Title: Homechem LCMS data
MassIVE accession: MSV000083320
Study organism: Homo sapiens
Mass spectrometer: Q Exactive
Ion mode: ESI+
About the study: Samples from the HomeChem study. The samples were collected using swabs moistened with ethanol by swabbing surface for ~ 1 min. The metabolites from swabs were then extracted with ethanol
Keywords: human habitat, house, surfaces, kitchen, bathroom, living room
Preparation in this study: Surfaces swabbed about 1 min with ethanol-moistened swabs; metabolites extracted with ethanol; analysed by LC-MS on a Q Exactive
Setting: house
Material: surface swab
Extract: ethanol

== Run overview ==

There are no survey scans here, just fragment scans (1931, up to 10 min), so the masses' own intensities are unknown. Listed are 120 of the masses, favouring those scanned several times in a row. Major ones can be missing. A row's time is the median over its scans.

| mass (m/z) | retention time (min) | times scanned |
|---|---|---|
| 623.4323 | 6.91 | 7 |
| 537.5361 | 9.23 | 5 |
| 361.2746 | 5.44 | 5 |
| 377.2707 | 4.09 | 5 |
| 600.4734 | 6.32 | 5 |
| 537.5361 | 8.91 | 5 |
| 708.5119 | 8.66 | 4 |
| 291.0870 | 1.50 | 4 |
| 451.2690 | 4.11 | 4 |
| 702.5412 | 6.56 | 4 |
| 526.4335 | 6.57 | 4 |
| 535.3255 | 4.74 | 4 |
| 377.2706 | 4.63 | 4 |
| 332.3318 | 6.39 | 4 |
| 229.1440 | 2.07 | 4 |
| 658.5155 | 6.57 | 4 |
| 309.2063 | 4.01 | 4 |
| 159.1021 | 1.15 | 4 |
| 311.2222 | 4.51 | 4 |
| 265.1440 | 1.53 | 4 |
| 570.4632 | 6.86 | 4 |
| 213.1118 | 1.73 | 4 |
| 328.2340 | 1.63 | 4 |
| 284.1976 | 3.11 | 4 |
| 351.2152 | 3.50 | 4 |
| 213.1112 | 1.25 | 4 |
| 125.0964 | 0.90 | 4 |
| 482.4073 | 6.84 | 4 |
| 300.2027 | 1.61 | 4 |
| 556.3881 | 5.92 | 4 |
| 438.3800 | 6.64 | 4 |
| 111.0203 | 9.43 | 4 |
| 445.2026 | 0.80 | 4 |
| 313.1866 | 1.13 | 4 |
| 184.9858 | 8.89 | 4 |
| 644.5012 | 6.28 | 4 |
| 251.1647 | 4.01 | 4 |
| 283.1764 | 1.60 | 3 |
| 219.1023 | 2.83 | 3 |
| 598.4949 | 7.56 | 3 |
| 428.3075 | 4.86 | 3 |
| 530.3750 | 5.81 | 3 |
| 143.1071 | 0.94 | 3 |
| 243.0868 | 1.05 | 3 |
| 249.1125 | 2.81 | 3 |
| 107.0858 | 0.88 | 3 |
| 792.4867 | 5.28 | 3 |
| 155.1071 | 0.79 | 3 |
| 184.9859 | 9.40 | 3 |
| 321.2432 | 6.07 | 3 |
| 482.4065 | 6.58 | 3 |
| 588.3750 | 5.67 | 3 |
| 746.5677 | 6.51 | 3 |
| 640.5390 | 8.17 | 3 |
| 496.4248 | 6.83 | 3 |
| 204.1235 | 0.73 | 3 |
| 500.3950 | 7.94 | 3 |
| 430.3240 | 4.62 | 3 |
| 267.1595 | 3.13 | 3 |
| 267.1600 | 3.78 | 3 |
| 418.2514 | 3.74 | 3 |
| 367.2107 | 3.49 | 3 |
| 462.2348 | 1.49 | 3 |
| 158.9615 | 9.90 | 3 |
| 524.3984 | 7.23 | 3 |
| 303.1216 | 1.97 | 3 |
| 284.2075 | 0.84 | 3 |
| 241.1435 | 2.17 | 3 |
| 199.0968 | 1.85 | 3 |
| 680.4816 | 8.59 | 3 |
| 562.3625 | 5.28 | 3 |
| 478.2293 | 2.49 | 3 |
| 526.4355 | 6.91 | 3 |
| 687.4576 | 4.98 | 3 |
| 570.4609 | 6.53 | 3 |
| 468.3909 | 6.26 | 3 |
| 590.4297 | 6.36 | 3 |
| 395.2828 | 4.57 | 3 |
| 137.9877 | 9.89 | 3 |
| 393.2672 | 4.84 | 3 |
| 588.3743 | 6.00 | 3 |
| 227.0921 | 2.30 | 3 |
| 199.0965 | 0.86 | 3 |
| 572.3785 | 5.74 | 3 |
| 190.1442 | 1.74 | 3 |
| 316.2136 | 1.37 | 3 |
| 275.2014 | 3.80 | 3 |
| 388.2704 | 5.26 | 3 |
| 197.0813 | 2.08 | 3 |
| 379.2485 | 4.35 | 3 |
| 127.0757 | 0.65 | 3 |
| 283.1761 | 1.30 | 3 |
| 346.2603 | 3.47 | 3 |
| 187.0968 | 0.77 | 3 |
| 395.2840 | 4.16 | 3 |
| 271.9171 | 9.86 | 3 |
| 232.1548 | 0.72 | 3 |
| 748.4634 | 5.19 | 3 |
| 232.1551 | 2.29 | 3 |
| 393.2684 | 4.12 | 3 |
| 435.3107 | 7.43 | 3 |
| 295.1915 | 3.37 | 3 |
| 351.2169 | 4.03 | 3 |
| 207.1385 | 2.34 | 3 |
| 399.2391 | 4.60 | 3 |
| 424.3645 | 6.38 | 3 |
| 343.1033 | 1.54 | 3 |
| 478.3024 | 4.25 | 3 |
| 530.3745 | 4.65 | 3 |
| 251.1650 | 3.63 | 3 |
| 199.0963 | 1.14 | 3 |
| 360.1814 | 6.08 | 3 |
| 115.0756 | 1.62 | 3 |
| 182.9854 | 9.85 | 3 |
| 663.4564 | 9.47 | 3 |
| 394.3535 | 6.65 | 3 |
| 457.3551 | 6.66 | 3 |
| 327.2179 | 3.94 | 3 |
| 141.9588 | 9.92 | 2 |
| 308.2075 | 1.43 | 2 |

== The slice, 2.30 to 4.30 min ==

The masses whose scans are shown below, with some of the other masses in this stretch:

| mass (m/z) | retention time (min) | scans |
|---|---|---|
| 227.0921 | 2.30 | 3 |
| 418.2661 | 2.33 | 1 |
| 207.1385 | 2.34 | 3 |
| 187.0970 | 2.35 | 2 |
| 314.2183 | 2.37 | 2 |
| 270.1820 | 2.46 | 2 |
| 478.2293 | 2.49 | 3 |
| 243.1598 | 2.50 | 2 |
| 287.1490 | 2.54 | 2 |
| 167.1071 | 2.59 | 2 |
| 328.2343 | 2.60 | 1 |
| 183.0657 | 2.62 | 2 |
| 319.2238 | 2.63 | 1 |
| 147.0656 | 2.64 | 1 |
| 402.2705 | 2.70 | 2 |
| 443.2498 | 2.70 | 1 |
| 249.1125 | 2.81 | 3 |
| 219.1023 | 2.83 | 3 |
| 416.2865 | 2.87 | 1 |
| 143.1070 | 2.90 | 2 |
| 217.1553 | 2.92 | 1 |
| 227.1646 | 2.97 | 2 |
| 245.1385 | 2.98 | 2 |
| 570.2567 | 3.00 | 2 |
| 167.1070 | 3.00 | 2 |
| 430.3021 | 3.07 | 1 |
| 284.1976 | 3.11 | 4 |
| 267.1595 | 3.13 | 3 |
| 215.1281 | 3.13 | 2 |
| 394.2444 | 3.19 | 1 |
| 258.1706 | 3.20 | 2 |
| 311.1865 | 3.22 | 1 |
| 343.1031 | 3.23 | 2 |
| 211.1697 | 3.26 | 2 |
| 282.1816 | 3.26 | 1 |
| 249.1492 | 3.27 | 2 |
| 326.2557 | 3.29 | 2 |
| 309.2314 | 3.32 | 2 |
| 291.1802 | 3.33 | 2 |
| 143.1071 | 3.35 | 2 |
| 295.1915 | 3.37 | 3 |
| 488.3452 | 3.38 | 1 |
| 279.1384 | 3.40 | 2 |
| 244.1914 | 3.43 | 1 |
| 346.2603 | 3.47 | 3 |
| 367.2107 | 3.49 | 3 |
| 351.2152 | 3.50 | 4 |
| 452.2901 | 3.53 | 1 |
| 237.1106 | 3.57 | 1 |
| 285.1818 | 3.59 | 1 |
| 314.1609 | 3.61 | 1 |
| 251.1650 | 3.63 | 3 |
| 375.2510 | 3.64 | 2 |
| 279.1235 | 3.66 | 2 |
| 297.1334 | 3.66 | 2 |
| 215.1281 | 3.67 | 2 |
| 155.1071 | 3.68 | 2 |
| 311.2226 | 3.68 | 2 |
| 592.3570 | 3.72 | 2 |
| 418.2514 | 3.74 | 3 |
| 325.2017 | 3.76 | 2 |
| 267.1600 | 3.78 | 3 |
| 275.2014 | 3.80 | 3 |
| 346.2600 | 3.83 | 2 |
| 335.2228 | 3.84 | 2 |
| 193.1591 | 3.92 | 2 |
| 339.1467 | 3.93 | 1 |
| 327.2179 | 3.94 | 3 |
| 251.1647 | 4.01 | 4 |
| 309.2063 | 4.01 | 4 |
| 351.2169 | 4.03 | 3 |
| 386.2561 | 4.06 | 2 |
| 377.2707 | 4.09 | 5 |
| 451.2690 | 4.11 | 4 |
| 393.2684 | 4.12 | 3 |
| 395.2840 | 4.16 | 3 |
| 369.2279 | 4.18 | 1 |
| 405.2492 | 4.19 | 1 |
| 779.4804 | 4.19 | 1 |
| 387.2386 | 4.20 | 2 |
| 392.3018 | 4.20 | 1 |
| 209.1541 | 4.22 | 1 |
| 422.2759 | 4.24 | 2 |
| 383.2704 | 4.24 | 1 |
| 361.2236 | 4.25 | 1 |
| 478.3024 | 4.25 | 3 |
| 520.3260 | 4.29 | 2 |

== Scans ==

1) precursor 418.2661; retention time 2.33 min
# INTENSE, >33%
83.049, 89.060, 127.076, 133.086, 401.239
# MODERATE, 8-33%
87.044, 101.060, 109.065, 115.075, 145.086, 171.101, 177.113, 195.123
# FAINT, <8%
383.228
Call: Ion C17H40NO10+, likely [M+NH4]+ of C17H36O10; structure open.

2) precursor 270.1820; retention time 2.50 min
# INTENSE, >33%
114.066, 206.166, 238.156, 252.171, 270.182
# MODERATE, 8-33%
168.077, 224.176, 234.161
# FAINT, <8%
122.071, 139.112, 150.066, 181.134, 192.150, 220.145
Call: Ion C13H24N3O3+, likely [M+H]+ of C13H23N3O3; structure open.

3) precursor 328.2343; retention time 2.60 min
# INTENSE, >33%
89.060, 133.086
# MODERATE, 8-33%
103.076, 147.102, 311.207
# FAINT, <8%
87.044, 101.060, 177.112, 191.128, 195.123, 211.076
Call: Ion C14H34NO7+, likely [M+NH4]+ of C14H30O7; structure open. Class: Organooxygen compounds.
Chance of each structure for C14H30O7 [M+NH4]+:
  0.10 OCCCOCCOCCOCCOCCOCCCO
  0.05 OCCCOCCCOCCOCCOCCOCCO (in silico)
  0.04 CC(O)COC(C)COCCOCCOCCOCCO (in silico)
  0.81 none of these

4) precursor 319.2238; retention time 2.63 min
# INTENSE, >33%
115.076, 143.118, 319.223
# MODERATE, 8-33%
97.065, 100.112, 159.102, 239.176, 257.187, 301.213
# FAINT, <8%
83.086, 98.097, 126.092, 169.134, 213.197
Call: Ion C15H31N2O5+, likely [M+H]+ of C15H30N2O5; structure open.

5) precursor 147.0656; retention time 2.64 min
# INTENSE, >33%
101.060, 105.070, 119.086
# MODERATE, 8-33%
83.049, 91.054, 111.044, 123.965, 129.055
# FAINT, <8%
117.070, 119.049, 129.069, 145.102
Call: Ion formula C6H11O4+; adduct and structure open. May be an in-source fragment.

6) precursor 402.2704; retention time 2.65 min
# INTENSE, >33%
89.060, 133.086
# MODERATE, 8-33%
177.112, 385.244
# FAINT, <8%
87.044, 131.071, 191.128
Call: Ion C17H40NO9+, likely [M+NH4]+ of C17H36O9; structure open. Class: Organooxygen compounds.
Chance of each structure for C17H36O9 [M+NH4]+:
  0.23 COCCOCCOCCOCCOCCOCCOCCOCCO
  0.06 OCCOCCOCCOCCCOCCOCCOCCOCCO (in silico)
  0.03 OCCOCCOCCCOCCOCCOCCOCCOCCO (in silico)
  0.68 none of these

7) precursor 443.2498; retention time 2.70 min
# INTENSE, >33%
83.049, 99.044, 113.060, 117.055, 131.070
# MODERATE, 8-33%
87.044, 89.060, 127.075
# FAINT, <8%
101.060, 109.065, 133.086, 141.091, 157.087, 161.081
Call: Ion formula probably C19H39O11+.
Chance of each structure for C19H38O11 [M+H]+:
  0.11 O=C(O)CCOCCOCCOCCOCCOCCOCCOCCOCCO
  0.89 none of these

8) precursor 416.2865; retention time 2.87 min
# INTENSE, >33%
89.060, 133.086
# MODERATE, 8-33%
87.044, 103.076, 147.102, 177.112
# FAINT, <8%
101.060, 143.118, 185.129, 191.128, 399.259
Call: Fragments: 177.112 C8H17O4+, 147.102 C7H15O3+, 133.086 C6H13O3+, 103.076 C5H11O2+, 89.060 C4H9O2+, 87.044 C4H7O2+. Ion C18H42NO9+, likely [M+NH4]+ of C18H38O9; structure open. Class: Organooxygen compounds.
Chance of each structure for C18H38O9 [M+NH4]+:
  0.13 CC(O)COC(C)COCCOCCOCCOCCOCCOCCO (in silico)
  0.05 COCCOCCOCCOCCOCCOCCOCCOCCCO
  0.05 COCCOCCOCCOCCOCCOCCOCCOCCOC
  0.03 CC(CO)OCC(C)OCCOCCOCCOCCOCCOCCO (in silico)
  0.74 none of these

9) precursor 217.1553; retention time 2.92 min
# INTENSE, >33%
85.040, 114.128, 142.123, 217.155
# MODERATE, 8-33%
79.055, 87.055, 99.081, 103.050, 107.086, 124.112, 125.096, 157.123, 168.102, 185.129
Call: Level 3: related to the [M+NH4]+ ion of prima-1, O=C1C2CCN(CC2)C1(CO)CO, with +CH2 (+14.0157 Da). That gives C10H17NO3 ([M+NH4]+). The scaffold is a hypothesis.

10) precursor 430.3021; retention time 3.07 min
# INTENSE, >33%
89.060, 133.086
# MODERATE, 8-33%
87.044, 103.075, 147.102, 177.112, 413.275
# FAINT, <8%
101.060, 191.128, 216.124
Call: Ion C19H44NO9+, likely [M+NH4]+ of C19H40O9; structure open. Class: Organooxygen compounds.

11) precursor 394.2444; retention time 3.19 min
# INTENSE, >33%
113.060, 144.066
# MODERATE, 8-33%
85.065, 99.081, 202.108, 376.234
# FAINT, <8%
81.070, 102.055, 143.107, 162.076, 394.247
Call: Ion formula probably C18H36NO8+. This ion alone may not settle the call.

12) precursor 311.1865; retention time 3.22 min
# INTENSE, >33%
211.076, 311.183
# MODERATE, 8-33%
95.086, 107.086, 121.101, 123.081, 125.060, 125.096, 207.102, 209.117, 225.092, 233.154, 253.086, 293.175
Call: Reads as calcium adduct ion (CaC11H31N2O5+).

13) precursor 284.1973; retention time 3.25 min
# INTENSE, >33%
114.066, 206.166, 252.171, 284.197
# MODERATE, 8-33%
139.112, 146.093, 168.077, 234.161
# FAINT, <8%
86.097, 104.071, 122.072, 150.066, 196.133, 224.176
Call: Ion C14H26N3O3+, likely [M+H]+ of C14H25N3O3; structure open.

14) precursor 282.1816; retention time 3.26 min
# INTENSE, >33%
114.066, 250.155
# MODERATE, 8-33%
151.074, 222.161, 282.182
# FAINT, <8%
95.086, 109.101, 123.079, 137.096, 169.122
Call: Ion formula probably C14H24N3O3+.

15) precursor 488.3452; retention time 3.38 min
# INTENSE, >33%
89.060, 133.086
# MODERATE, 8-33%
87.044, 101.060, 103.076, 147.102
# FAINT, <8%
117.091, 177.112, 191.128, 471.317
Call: Ion C22H50NO10+, likely [M+NH4]+ of C22H46O10; structure open. Class: Organooxygen compounds.
Chance of each structure for C22H46O10 [M+NH4]+:
  0.28 CCCOCCOCCOCCOCCOCCOCCOCCOCCOCCOC
  0.11 COCCOCCOCCOCCOCCOCCOCCOCCOCCOC(C)C
  0.61 none of these

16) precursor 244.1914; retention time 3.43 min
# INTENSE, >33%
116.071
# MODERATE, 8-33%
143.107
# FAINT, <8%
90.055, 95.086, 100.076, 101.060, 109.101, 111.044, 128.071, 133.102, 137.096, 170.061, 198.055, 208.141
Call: Ion C13H26NO3+, likely [M+H]+ of C13H25NO3; structure open.
Chance of each structure for C13H25NO3 [M+H]+:
  0.06 Val-C8:0, CCCCCCCC(=O)NC(C(=O)O)C(C)C
  0.04 Ala-C10:0, CCCCCCCCCC(=O)NC(C)C(=O)O
  0.90 none of these

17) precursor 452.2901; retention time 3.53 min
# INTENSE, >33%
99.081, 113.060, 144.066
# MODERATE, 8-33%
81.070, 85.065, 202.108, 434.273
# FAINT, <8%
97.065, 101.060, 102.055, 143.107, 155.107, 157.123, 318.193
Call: Small ions: 144.066 C6H10NO3+, 113.060 C6H9O2+, 99.081 C6H11O+, 85.065 C5H9O+, 81.070 C6H9+.

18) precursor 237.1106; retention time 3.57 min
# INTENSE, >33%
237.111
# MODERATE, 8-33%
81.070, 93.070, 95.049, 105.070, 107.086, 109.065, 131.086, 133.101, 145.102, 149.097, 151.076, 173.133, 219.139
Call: Ion formula C11H18NaO4+; adduct and structure open. This ion alone may not settle the call.

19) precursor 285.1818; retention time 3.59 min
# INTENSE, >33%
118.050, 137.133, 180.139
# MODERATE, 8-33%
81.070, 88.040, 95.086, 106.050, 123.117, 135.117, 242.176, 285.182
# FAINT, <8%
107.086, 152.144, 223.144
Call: Ion formula C14H25N2O4+; adduct and structure open.

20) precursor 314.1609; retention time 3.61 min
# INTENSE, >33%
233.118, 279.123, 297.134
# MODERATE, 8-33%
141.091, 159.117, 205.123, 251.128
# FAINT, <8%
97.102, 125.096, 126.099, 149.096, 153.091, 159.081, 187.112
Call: Ion C15H24NO6+, likely [M+NH4]+ of C15H20O6; structure open.

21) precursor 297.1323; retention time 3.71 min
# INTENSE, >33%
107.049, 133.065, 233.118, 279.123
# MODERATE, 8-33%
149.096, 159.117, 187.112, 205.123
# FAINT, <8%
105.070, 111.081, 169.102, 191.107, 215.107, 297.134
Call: Appears at about the same time as scan 20, and together they fit one molecule, C15H20O6, as [M+NH4]+ there and [M+H]+ here. The ion is then C15H21O6+.

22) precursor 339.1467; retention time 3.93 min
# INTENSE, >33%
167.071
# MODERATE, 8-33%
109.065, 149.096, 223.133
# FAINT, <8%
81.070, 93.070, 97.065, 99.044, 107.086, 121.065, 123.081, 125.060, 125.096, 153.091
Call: Formula candidates: C18H19N4O3+, score 0.10. Small ions: 149.096 C10H13O+, 121.065 C8H9O+, 109.065 C7H9O+, 107.086 C8H11+, 97.065 C6H9O+.

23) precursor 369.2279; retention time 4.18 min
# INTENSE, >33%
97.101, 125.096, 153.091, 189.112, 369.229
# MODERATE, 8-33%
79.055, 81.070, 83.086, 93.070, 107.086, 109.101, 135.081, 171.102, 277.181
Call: Ion formula probably C20H33O6+. May be an in-source fragment.

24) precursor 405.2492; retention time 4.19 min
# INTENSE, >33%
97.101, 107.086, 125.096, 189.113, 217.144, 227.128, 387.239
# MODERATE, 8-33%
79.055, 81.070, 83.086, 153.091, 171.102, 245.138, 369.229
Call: Fragments: 189.113 C9H17O4+, 97.101 C7H13+. Ion formula probably C20H37O8+.

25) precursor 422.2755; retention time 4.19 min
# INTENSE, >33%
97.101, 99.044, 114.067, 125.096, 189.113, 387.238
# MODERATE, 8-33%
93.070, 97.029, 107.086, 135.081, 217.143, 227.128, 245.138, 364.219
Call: Ion C20H40NO8+, likely [M+NH4]+ of C20H36O8; structure open. A better scan would help confirm this.

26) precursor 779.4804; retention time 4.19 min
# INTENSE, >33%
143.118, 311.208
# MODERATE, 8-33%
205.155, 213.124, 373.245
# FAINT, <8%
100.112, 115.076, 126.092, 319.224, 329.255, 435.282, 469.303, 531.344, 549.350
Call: Small ions: 143.118 C7H15N2O+, 126.092 C7H12NO+, 115.076 C6H11O2+, 100.112 C6H14N+.

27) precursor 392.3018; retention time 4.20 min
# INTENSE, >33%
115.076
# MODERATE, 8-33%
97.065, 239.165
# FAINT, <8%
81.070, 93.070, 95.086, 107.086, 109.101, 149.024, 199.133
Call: Ion formula probably C20H42NO6+. This ion alone may not settle the call.

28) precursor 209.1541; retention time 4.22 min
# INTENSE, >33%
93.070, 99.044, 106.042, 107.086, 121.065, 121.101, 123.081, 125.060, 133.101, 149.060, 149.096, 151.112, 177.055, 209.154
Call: Peaks explained: 151.112 C10H15O+, 133.101 C10H13+, 123.081 C8H11O+, 121.065 C8H9O+, 99.044 C5H7O2+, 93.070 C7H9+. Ion formula C13H21O2+; adduct and structure open.

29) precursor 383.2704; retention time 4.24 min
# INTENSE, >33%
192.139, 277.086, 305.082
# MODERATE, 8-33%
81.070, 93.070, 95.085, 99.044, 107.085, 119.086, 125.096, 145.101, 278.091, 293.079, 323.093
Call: Ion formula probably C24H35N2O2+. A better scan would help confirm this.

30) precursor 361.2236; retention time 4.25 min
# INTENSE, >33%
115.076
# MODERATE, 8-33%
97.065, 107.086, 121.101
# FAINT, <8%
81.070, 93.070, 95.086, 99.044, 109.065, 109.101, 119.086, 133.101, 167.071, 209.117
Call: Ion formula probably C18H33O7+. This ion alone may not settle the call.

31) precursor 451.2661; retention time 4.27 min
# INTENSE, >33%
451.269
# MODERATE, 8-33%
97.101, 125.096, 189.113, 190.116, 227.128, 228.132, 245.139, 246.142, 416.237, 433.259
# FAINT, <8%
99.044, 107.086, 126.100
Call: Small ions: 107.086 C8H11+, 99.044 C5H7O2+, 97.101 C7H13+.

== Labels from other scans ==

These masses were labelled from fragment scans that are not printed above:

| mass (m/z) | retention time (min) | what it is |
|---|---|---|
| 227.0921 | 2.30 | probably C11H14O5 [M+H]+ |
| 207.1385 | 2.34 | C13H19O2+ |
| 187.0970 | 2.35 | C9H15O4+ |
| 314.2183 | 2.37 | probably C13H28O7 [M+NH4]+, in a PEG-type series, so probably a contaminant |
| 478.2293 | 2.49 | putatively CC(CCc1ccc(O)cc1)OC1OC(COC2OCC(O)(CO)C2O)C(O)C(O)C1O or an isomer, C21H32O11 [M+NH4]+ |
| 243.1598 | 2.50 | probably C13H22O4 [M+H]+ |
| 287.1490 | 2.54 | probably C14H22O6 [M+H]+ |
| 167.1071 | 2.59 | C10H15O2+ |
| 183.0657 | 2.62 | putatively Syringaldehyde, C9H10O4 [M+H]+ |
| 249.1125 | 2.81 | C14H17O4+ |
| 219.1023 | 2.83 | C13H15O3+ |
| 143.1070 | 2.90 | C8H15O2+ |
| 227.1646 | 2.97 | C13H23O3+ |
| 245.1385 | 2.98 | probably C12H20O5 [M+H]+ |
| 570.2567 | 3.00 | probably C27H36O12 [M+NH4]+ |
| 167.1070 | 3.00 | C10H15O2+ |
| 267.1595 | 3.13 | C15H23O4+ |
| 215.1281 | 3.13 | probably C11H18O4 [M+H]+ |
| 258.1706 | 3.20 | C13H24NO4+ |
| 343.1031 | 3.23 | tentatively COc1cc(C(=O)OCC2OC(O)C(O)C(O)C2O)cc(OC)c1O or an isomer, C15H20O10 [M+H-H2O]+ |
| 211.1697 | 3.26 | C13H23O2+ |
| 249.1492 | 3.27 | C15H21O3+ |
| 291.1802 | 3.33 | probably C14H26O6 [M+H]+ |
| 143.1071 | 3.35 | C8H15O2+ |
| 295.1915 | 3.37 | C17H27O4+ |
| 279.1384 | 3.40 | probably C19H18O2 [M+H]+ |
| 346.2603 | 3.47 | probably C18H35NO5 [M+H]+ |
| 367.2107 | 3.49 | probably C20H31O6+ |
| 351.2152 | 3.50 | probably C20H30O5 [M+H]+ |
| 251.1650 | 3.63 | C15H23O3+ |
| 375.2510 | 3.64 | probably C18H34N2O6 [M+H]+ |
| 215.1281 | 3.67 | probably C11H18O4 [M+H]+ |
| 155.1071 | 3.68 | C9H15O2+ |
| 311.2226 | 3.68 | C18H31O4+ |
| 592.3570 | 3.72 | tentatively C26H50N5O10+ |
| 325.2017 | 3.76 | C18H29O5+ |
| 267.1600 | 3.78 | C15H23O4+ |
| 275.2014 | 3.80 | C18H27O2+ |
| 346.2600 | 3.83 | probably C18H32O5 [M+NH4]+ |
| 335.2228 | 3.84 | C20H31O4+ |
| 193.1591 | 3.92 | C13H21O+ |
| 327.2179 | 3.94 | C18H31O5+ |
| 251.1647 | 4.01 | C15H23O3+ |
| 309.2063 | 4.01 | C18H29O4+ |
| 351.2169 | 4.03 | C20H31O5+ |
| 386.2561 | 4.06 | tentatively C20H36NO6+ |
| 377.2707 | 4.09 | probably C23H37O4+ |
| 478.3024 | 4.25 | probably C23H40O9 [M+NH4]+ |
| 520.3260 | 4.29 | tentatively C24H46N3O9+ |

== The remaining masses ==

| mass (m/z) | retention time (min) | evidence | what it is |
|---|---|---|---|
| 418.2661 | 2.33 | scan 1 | probably C17H36O10 [M+NH4]+ |
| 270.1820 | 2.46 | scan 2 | probably C13H23N3O3 [M+H]+ |
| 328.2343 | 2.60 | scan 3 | probably C14H30O7 [M+NH4]+ |
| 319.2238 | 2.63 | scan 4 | probably C15H30N2O5 [M+H]+ |
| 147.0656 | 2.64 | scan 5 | probably C6H11O4+ |
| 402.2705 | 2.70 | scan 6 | probably C17H36O9 [M+NH4]+, in a PEG-type series, so probably a contaminant |
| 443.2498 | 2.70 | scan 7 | tentatively C19H39O11+ |
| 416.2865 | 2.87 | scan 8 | probably C18H38O9 [M+NH4]+ |
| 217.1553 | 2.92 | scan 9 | probably C10H17NO3 [M+NH4]+ |
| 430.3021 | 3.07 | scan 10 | probably C19H40O9 [M+NH4]+ |
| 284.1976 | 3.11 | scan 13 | probably C14H25N3O3 [M+H]+ |
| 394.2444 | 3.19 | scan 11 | tentatively C18H36NO8+ |
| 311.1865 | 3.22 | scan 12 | probably a calcium adduct ion |
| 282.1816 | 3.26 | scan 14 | tentatively C14H24N3O3+ |
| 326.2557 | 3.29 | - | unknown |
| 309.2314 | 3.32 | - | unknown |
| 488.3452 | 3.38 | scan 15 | probably C22H46O10 [M+NH4]+ |
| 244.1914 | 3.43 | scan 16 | probably C13H25NO3 [M+H]+ |
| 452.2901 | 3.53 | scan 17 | unknown |
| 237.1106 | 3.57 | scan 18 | probably C11H18NaO4+ |
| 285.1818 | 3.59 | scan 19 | C14H25N2O4+ |
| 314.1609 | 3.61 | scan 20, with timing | probably [M+NH4]+ of the molecule that gives 297.1334 (C15H20O6) |
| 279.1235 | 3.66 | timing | probably [M+H-H2O]+ of the molecule that gives 297.1334 (C15H20O6) |
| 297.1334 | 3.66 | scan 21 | probably C15H20O6 [M+H]+ |
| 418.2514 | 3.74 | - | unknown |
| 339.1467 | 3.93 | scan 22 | unknown |
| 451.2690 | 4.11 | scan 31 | unknown |
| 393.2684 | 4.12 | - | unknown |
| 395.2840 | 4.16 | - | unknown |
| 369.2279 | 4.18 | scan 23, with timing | probably [M+H-2H2O]+ of the molecule that gives 422.2759 (C20H36O8) |
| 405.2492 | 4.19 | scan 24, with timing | probably [M+H]+ of the molecule that gives 422.2759 (C20H36O8) |
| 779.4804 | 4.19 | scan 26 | unknown |
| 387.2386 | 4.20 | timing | probably [M+H-H2O]+ of the molecule that gives 422.2759 (C20H36O8) |
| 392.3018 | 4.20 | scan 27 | tentatively C20H42NO6+ |
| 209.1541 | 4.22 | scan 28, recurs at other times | C13H21O2+ (perhaps background, or a peak's tail) |
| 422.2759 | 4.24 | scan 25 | probably C20H36O8 [M+NH4]+ |
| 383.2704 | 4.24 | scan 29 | tentatively C24H35N2O2+ |
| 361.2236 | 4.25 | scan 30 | tentatively C18H33O7+ |

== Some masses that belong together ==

- At 3.66 min, 3 masses probably come from one molecule, C15H20O6: 297.1334 [M+H]+, 314.1609 [M+NH4]+ and 279.1235 [M+H-H2O]+.
- At 4.24 min, 4 masses probably come from one molecule, C20H36O8: 422.2759 [M+NH4]+, 405.2492 [M+H]+, 387.2386 [M+H-H2O]+ and 369.2279 [M+H-2H2O]+.